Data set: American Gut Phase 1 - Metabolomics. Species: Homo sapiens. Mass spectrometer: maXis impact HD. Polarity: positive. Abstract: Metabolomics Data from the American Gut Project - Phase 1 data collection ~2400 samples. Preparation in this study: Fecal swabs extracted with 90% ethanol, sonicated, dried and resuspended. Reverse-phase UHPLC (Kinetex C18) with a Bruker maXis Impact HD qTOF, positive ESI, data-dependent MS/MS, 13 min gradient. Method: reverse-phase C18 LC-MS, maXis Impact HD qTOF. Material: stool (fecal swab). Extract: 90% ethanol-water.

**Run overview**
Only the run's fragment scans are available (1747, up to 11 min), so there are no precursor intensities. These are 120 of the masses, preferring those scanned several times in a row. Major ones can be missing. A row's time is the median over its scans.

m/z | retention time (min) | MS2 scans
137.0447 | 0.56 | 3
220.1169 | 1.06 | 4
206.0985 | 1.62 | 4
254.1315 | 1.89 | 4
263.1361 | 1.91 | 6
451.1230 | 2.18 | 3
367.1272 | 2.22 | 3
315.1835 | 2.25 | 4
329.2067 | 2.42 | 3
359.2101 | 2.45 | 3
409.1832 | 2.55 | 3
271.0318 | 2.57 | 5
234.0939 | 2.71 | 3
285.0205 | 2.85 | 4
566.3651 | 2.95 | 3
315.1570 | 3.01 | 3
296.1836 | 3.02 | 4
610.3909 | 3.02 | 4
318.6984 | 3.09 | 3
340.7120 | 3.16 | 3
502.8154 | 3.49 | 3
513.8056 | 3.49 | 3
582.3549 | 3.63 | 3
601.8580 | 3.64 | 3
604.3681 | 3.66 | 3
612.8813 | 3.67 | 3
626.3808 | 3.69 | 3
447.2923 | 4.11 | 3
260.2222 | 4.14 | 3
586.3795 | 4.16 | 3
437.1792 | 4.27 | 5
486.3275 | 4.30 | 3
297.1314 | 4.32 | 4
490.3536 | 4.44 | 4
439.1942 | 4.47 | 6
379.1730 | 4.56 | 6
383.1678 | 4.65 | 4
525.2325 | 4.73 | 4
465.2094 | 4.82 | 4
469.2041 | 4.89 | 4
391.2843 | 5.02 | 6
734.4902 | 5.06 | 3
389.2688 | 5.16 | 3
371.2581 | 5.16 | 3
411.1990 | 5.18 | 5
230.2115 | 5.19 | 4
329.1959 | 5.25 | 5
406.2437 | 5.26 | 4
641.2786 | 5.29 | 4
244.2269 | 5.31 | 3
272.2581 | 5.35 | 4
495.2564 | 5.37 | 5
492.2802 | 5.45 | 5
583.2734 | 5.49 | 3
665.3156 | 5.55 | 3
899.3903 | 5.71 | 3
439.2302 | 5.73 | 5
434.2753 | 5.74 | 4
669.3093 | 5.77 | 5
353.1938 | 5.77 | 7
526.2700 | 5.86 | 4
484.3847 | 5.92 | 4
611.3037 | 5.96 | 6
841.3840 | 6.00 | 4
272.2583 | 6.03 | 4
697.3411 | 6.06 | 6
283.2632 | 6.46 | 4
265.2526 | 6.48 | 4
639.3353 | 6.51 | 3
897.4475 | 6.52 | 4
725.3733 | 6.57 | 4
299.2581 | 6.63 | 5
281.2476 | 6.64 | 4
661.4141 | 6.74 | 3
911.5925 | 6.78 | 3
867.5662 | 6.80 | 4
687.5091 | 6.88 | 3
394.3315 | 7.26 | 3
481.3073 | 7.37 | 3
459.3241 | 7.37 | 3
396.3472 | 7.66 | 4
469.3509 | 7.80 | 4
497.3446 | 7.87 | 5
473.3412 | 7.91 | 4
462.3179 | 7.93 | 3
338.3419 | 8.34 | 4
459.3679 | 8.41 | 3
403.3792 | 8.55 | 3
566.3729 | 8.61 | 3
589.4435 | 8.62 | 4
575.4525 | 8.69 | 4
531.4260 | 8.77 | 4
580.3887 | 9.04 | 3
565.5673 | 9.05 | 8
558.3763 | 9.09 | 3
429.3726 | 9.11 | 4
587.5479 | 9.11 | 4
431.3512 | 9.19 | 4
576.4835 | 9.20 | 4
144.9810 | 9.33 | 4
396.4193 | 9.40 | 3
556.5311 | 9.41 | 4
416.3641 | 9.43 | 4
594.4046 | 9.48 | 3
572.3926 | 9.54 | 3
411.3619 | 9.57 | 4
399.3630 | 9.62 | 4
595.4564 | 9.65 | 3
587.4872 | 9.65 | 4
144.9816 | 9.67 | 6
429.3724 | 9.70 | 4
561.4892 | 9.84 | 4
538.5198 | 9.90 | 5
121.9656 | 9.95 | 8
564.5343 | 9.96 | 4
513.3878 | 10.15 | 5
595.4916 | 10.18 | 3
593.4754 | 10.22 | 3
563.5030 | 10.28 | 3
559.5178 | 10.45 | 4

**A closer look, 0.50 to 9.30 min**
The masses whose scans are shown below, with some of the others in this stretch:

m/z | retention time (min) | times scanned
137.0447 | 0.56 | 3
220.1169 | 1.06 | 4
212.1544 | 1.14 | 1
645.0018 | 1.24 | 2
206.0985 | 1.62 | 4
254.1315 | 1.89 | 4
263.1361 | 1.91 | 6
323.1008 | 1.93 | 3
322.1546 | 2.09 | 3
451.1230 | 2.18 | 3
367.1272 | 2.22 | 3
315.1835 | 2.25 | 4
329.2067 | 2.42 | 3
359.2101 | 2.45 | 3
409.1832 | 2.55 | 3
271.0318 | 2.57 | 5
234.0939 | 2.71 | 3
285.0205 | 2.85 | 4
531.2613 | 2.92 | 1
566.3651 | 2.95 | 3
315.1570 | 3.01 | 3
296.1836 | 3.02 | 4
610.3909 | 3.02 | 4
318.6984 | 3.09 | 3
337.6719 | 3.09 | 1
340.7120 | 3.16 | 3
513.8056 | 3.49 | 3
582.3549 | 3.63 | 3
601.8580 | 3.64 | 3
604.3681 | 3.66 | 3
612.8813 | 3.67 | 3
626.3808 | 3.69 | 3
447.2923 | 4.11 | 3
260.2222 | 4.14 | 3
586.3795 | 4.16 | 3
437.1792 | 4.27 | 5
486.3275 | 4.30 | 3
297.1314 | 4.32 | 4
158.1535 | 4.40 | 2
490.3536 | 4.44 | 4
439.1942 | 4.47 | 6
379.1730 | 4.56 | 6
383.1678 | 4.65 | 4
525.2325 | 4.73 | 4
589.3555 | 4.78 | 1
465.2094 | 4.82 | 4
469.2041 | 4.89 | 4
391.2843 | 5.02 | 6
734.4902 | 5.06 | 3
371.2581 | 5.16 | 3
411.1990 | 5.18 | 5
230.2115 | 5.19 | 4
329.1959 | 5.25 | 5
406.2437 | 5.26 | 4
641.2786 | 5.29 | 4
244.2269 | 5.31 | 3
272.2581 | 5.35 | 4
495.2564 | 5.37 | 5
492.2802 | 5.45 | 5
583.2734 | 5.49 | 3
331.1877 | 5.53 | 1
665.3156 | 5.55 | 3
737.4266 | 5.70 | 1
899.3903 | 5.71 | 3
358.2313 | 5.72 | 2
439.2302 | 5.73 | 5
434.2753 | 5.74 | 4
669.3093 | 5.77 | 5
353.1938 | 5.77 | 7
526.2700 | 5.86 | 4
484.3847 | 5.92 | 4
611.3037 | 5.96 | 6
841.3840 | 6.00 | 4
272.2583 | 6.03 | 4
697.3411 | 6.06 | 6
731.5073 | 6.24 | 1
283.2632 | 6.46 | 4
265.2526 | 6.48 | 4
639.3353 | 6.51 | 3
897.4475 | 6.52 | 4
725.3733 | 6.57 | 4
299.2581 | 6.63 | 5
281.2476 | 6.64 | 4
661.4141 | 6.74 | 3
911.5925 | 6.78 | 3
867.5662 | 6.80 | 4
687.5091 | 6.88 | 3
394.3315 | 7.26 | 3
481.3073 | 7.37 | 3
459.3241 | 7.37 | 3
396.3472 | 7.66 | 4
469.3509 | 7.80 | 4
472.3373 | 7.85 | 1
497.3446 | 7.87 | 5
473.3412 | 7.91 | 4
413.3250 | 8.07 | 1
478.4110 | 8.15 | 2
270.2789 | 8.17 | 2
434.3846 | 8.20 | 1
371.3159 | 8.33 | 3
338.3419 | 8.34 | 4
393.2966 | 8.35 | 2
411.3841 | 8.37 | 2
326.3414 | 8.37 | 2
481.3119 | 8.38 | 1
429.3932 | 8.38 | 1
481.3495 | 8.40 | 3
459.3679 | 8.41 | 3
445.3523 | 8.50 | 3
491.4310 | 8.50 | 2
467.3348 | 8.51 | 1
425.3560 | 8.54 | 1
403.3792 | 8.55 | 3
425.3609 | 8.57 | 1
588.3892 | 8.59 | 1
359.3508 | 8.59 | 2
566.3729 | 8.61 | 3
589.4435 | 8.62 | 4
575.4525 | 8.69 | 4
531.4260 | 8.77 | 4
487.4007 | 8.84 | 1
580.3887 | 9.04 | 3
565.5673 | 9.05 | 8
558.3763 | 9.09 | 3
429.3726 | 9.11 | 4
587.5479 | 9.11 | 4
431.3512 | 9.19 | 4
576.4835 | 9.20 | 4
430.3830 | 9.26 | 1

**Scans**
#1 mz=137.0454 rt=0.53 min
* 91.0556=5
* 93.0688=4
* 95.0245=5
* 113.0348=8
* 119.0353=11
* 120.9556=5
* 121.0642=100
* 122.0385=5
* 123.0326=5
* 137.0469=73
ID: Tentative composition C5H5N4O+. This scan alone may not settle the call. Some main peaks are unassigned, so the spectrum may be mixed.

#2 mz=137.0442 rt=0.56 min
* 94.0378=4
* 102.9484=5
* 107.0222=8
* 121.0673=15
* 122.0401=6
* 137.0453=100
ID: Ion formula C4H9O5+; adduct and structure open. This scan alone may not settle the call.

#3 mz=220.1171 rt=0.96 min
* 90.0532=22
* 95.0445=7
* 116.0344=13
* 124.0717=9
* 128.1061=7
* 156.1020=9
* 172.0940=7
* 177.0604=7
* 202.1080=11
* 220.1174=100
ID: Tentative composition C9H18NO5+. This scan alone may not settle the call.

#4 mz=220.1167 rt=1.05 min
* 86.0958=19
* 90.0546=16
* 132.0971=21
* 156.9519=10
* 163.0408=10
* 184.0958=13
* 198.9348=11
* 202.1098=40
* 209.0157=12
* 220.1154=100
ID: Losses from the precursor: 2 H2O to 184.0958. Small ions: 90.0546 C3H8NO2+, 86.0958 C5H12N+. No formula scored well. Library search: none.

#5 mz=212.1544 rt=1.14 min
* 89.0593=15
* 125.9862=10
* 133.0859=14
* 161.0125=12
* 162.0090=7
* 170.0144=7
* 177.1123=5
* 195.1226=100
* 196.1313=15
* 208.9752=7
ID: No formula scored well. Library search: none.

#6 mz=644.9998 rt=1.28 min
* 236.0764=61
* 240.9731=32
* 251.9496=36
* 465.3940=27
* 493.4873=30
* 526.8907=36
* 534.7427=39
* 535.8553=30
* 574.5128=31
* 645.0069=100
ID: Likely inorganic or metal-containing ion. Estimated probability 0.65.

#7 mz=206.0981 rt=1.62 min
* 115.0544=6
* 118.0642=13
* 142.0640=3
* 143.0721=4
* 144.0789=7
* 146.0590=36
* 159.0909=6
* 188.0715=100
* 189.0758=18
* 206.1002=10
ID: Small ions: 115.0544 C9H7+. No formula scored well. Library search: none.

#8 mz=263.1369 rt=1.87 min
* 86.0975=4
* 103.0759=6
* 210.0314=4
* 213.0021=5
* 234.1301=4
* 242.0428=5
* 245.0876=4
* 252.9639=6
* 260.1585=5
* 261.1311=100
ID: Tentative composition C12H20N2NaO3+. This ion alone may not settle the call.

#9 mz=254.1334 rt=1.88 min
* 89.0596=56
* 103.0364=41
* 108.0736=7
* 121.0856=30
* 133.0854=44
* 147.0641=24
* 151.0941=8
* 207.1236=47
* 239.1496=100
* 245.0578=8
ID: Small ions: 121.0856 C5H13O3+, 89.0596 C4H9O2+. No formula scored well. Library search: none.

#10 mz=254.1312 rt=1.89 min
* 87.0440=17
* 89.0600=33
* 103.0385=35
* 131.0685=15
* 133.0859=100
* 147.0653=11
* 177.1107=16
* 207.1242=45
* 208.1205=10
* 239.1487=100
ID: No formula scored well. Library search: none.

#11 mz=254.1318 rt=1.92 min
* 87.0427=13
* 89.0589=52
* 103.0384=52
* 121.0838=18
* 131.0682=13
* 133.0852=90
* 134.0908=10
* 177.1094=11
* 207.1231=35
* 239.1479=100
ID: No formula scored well. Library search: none.

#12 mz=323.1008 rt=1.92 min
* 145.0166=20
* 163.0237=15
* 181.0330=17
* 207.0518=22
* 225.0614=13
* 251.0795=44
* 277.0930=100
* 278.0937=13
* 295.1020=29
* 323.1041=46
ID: Tentative composition C11H20N2O7P+. This scan alone may not settle the call.

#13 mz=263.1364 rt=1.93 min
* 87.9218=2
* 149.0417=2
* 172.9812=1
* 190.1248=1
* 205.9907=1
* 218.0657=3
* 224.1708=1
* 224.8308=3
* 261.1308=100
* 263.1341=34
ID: Tentative composition C12H20N2NaO3+. This ion alone may not settle the call.

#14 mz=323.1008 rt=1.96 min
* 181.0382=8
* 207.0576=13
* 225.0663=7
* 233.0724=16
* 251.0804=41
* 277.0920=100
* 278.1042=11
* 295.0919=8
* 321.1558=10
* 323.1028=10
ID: Likely metal adduct ion. Estimated probability 0.51.

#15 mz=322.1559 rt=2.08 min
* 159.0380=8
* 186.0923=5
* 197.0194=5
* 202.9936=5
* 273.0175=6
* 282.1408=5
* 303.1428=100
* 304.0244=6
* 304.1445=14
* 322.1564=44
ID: Tentative composition C19H20N3O2+. This scan alone may not settle the call.

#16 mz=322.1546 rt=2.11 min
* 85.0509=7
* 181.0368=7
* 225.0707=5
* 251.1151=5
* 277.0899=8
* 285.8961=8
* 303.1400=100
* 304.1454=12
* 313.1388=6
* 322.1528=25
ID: Tentative composition C19H20N3O2+. This scan alone may not settle the call.

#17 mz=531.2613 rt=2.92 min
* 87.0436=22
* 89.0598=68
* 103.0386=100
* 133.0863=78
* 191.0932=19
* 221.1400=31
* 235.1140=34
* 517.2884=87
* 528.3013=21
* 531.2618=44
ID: Small ions: 103.0386 C4H7O3+, 89.0598 C4H9O2+, 87.0436 C4H7O2+. No formula scored well. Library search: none.

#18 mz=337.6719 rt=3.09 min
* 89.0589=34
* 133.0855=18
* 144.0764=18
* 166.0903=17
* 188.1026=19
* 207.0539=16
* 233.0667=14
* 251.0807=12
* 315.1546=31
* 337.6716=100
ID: No formula scored well. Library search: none.

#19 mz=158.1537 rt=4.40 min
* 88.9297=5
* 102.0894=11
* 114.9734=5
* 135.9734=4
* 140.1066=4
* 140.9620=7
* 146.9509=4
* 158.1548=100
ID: Ion formula C9H20NO+; adduct and structure open. This scan alone may not settle the call.

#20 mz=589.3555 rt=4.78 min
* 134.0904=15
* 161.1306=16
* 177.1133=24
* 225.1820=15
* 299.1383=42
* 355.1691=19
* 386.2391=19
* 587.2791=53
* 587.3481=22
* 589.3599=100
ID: No formula scored well. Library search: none.

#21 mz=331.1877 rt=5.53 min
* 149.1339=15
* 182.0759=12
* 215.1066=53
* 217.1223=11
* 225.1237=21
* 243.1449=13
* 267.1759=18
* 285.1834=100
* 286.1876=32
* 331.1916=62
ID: No formula scored well. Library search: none.

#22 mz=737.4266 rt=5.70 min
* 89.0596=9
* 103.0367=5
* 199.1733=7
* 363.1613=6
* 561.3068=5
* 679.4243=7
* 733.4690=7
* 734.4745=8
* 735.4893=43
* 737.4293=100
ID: Tentative composition C34H66NaO15+. This ion alone may not settle the call.

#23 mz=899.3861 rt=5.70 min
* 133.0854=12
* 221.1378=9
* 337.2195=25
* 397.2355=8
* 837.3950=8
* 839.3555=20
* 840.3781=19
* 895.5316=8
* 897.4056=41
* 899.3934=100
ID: No formula scored well. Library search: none.

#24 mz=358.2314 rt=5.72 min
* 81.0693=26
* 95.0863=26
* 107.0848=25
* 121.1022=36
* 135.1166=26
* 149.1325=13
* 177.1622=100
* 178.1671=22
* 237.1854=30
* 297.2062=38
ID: Small ions: 149.1325 C11H17+, 135.1166 C10H15+, 107.0848 C8H11+, 81.0693 C6H9+. No formula scored well. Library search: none.

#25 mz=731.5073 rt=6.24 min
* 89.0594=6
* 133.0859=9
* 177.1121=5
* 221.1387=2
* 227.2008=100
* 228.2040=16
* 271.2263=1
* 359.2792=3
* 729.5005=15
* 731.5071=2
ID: Small ions: 89.0594 C4H9O2+. Tentative formulas, best first: C36H76O12P+ 0.40; C41H72NaO9+ 0.34; C43H71O9+ 0.13. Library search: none.

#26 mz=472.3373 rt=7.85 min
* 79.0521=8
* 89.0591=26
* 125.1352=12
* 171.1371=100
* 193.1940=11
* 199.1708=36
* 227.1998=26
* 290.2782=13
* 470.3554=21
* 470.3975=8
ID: Small ions: 171.1371 C10H19O2+, 89.0591 C4H9O2+. No formula scored well. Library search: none.

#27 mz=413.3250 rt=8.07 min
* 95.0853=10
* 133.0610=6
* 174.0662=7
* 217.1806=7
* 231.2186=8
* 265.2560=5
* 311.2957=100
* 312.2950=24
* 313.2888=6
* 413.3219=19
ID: Small ions: 95.0853 C7H11+. No formula scored well. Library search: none.

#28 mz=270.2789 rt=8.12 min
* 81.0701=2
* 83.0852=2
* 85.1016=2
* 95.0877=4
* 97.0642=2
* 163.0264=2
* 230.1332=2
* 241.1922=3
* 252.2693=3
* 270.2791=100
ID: Tentative composition C17H36NO+.

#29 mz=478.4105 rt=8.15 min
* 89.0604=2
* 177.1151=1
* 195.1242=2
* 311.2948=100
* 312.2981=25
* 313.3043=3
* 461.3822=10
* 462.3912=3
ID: Ion formula C26H56NO6+; adduct and structure open. Some main peaks are unassigned, so the spectrum may be mixed.

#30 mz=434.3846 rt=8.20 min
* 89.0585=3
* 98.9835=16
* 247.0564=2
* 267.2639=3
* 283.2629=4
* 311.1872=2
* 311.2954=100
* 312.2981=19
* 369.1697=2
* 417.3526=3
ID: Ion formula C24H52NO5+; adduct and structure open. Some main peaks are unassigned, so the spectrum may be mixed.

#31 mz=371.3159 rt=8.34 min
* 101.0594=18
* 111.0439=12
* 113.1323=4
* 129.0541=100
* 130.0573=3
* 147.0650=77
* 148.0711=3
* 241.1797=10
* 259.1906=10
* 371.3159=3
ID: Di(2-ethylhexyl) adipate, C22H42O4, [M+H]+, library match (level 2). SMILES CCCCC(CC)COC(=O)CCCCC(=O)OCC(CC)CCCC. Compound class: Lipids and lipid-like molecules > Fatty Acyls.
Peak assignments:
m/z 101.0594 C5H9O2+
m/z 111.0439 C6H7O2+
m/z 129.0541 C6H9O3+
m/z 147.0650 C6H11O4+
m/z 241.1797 C14H25O3+ (loss of C8H18O)
m/z 259.1906 C14H27O4+ (loss of C8H16)
m/z 371.3159 precursor

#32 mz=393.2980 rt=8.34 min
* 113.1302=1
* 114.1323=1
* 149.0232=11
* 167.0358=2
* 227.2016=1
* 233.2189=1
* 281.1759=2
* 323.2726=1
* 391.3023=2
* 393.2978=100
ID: Elutes with scan 31, and together they fit one molecule, C22H42O4, as [M+H]+ there and [M+Na]+ here. That would make the ion C22H42NaO4+.

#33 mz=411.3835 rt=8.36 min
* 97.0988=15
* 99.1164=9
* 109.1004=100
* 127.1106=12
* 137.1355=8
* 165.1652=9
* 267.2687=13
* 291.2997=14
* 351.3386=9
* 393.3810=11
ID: Likely formula C26H50O3 ([M+H]+, ion C26H51O3+). Estimated probability 0.78.
Peak assignments:
m/z 99.1164 C7H15+
m/z 109.1004 C8H13+
m/z 127.1106 C8H15O+

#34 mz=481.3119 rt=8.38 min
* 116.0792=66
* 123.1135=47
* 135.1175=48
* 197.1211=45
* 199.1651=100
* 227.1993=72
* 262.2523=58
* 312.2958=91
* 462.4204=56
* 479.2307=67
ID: No formula scored well. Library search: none.

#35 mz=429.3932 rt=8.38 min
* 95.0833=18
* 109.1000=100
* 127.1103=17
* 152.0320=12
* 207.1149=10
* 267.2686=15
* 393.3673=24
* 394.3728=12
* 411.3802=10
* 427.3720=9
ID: Tentative composition C26H53O4+. Estimated probability 0.57.
Peak assignments:
m/z 109.1000 C8H13+
m/z 267.2686 C18H35O+ (loss of C8H18O3)

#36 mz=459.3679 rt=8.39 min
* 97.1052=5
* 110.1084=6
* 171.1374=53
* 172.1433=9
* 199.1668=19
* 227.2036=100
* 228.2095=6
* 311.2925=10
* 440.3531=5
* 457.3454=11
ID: Tentative composition C26H51O6+. This scan alone may not settle the call. Some main peaks are unassigned, so the spectrum may be mixed.

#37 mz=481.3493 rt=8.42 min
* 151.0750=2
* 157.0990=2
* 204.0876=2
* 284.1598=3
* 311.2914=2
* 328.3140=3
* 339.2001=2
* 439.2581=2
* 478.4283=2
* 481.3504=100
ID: Tentative composition C26H50NaO6+. This ion alone may not settle the call.

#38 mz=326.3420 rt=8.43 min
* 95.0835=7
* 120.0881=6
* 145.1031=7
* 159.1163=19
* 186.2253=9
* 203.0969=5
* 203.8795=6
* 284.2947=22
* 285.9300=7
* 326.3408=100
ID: Tentative composition C21H44NO+.

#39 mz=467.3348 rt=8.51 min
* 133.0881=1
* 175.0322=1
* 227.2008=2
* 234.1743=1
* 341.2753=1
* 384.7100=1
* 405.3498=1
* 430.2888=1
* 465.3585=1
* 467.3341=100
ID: Tentative composition C25H48NaO6+. This ion alone may not settle the call.

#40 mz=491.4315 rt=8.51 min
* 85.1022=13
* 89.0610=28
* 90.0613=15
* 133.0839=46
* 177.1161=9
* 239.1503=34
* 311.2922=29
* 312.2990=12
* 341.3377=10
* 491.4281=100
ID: Ion formula C28H59O6+; adduct and structure open. This scan alone may not settle the call.

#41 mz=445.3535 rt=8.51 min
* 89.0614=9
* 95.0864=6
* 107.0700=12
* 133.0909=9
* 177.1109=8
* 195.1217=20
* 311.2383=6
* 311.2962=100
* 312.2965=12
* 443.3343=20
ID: Tentative composition C25H49O6+. This scan alone may not settle the call.

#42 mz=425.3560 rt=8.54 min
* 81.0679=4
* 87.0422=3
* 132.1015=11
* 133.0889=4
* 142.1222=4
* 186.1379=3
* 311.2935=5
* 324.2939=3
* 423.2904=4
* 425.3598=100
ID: Small ions: 142.1222 C8H16NO+, 132.1015 C6H14NO2+. No formula scored well. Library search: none.

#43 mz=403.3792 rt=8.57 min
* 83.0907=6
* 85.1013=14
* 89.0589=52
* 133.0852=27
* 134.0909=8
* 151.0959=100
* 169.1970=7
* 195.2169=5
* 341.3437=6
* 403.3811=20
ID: Likely formula C24H50O4 ([M+H]+, ion C24H51O4+). This scan alone may not settle the call. Estimated probability 0.87.
Peak assignments:
m/z 85.1013 C6H13+
m/z 151.0959 C6H15O4+
m/z 403.3811 precursor
Ranked candidates for C24H50O4 [M+H]+:
2-[2-(2-octadecoxyethoxy)ethoxy]ethanol, CCCCCCCCCCCCCCCCCCOCCOCCOCCO (0.31)
other (0.69)

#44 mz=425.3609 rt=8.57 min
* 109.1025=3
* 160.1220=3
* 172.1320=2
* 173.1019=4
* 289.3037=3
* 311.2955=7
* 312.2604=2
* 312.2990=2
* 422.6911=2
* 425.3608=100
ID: Comes out with scan 43, and together they fit one molecule, C24H50O4, as [M+H]+ there and [M+Na]+ here. Without that clue: Tentative composition C26H49O4+. This scan alone may not settle the call.

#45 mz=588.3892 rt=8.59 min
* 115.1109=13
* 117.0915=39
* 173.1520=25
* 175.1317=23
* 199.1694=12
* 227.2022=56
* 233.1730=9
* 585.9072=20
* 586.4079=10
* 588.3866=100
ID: Tentative composition C34H54NO7+. This scan alone may not settle the call.

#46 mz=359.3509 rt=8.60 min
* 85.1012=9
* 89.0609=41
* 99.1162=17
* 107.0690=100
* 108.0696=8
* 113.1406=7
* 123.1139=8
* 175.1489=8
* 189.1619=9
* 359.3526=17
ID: Ion formula C22H47O3+; adduct and structure open. This scan alone may not settle the call.

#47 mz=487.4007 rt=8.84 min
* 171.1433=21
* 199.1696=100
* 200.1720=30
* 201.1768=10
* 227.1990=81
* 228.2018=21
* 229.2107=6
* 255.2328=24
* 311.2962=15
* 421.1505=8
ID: Tentative composition C28H55O6+. This scan alone may not settle the call.

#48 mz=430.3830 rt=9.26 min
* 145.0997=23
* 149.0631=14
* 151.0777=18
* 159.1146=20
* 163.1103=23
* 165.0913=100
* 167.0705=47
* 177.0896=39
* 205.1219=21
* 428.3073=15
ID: Small ions: 167.0705 C9H11O3+. No formula scored well. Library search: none.

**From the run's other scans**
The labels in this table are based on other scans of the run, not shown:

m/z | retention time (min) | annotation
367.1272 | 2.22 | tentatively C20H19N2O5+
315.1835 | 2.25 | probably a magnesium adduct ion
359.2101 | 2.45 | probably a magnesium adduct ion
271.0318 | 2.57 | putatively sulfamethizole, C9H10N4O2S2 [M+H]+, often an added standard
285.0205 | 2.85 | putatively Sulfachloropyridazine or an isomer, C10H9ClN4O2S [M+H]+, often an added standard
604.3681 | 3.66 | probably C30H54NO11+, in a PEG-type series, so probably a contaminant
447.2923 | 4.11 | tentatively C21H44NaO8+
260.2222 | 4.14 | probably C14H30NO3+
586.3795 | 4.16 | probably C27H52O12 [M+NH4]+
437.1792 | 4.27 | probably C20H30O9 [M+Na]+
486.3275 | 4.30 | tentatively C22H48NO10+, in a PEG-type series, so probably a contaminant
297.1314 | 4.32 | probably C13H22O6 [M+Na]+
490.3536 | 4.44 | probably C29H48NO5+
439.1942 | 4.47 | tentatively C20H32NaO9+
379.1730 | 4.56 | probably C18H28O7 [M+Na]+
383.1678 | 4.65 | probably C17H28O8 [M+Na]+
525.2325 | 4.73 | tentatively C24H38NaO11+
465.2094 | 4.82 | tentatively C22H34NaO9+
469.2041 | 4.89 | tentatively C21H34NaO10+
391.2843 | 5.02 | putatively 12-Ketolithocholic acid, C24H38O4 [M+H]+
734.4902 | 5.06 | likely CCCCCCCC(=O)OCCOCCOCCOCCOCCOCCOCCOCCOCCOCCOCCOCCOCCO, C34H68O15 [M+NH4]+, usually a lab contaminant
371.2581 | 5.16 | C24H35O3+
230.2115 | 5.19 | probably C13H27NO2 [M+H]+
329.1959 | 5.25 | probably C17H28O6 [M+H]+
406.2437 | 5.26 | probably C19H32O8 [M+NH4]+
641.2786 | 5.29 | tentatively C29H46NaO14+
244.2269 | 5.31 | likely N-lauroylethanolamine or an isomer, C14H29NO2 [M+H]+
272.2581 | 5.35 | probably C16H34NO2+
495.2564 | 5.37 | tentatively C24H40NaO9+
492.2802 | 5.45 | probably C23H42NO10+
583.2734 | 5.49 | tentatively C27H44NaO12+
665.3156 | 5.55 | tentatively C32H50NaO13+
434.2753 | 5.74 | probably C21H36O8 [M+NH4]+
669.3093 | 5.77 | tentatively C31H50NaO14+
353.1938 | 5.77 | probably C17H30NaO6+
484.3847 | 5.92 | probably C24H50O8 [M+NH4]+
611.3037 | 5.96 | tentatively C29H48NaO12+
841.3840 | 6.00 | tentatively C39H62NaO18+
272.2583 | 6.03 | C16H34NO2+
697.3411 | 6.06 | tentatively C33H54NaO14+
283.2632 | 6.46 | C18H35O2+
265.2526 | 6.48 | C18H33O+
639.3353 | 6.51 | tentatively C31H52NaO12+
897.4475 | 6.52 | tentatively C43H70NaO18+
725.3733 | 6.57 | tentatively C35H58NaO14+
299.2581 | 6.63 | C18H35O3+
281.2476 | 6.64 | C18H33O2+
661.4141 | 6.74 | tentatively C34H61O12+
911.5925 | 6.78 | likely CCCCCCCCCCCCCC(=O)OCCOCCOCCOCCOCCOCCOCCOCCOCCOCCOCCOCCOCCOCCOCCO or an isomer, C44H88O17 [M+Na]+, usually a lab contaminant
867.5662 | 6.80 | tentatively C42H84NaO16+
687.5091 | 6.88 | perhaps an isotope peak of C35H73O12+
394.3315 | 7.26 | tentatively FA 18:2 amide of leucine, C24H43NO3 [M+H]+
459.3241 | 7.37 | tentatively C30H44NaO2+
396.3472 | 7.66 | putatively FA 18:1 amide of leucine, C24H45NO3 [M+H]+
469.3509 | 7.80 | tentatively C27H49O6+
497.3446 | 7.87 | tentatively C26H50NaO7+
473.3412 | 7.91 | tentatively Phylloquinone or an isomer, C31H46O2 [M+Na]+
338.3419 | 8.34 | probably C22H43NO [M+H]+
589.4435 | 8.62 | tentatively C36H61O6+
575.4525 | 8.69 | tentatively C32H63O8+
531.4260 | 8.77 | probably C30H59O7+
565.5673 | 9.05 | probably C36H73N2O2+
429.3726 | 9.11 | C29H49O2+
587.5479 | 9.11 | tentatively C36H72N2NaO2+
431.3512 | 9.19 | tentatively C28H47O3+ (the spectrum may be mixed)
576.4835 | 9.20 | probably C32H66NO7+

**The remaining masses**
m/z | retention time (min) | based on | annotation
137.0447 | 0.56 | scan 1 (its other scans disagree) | tentatively C5H5N4O+ (the spectrum may be mixed)
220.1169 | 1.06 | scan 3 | tentatively C9H18NO5+
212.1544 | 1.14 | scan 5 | not assigned
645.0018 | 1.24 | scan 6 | probably an inorganic or metal-containing ion
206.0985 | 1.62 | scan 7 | not assigned
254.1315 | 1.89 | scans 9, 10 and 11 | not assigned
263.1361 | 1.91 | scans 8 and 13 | tentatively C12H20N2NaO3+
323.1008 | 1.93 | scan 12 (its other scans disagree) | tentatively C11H20N2O7P+
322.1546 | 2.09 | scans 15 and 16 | tentatively C19H20N3O2+
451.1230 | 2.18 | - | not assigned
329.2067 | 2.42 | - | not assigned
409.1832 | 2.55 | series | likely an ethoxylated polymer, in a series 44.026 Da apart in neutral mass
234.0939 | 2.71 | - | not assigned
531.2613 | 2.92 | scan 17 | not assigned
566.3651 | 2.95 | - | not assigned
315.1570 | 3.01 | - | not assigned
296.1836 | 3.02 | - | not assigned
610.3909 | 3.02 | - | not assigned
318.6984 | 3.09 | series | likely an ethoxylated polymer, in a series 44.026 Da apart in neutral mass
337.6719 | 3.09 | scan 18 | not assigned
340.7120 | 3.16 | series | likely an ethoxylated polymer, in a series 44.026 Da apart in neutral mass
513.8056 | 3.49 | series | likely an ethoxylated polymer, in a series 44.026 Da apart in neutral mass
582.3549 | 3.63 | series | likely an ethoxylated polymer, in a series 44.026 Da apart in neutral mass
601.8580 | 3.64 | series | likely an ethoxylated polymer, in a series 44.026 Da apart in neutral mass
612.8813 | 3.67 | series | likely an ethoxylated polymer, in a series 44.026 Da apart in neutral mass
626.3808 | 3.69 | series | likely an ethoxylated polymer, in a series 44.026 Da apart in neutral mass
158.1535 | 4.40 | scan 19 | probably C9H20NO+
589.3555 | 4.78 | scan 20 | not assigned
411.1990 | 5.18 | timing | probably [M+Na]+ of the molecule that gives 406.2437 (C19H32O8)
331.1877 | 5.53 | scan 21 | not assigned
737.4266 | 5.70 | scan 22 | tentatively C34H66NaO15+
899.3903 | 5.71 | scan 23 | not assigned
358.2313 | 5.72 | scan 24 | not assigned
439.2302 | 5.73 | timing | probably [M+Na]+ of the molecule that gives 434.2753 (C21H36O8)
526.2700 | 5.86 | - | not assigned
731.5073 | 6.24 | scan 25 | not assigned
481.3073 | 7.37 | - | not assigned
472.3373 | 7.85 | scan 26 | not assigned
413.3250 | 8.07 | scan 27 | not assigned
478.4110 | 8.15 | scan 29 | probably C26H56NO6+ (the spectrum may be mixed)
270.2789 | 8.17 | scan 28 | tentatively C17H36NO+
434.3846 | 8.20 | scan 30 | probably C24H52NO5+ (the spectrum may be mixed)
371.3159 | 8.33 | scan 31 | putatively Di(2-ethylhexyl) adipate, C22H42O4 [M+H]+, usually a lab contaminant
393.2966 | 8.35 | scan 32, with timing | probably [M+Na]+ of the molecule that gives 371.3159 (putatively Di(2-ethylhexyl) adipate), usually a lab contaminant
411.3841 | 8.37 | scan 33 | probably C26H50O3 [M+H]+
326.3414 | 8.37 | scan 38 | tentatively C21H44NO+
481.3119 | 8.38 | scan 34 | not assigned
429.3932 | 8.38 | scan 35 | tentatively C26H53O4+
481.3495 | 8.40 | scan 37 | tentatively C26H50NaO6+
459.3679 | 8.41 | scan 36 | tentatively C26H51O6+ (the spectrum may be mixed)
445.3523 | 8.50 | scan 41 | tentatively C25H49O6+
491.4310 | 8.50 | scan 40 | probably C28H59O6+
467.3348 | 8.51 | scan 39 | tentatively C25H48NaO6+
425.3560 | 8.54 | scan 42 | not assigned
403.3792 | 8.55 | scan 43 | probably C24H50O4 [M+H]+
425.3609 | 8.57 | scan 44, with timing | tentatively C26H49O4+, though it may just be [M+Na]+ of the molecule that gives 403.3792 (C24H50O4)
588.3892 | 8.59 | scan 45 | tentatively C34H54NO7+
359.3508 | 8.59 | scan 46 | probably C22H47O3+
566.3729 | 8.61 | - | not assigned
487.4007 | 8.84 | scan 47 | tentatively C28H55O6+
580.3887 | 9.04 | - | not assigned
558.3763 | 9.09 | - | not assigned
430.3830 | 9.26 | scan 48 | not assigned

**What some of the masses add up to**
- At 5.26 min, 2 masses probably come from one molecule, C19H32O8: 406.2437 [M+NH4]+ and 411.1990 [M+Na]+.
- At 5.74 min, 2 masses probably come from one molecule, C21H36O8: 434.2753 [M+NH4]+ and 439.2302 [M+Na]+.
- At 8.33 min, 2 masses probably come from one molecule, putatively Di(2-ethylhexyl) adipate (C22H42O4), usually a lab contaminant: 371.3159 [M+H]+ and 393.2966 [M+Na]+.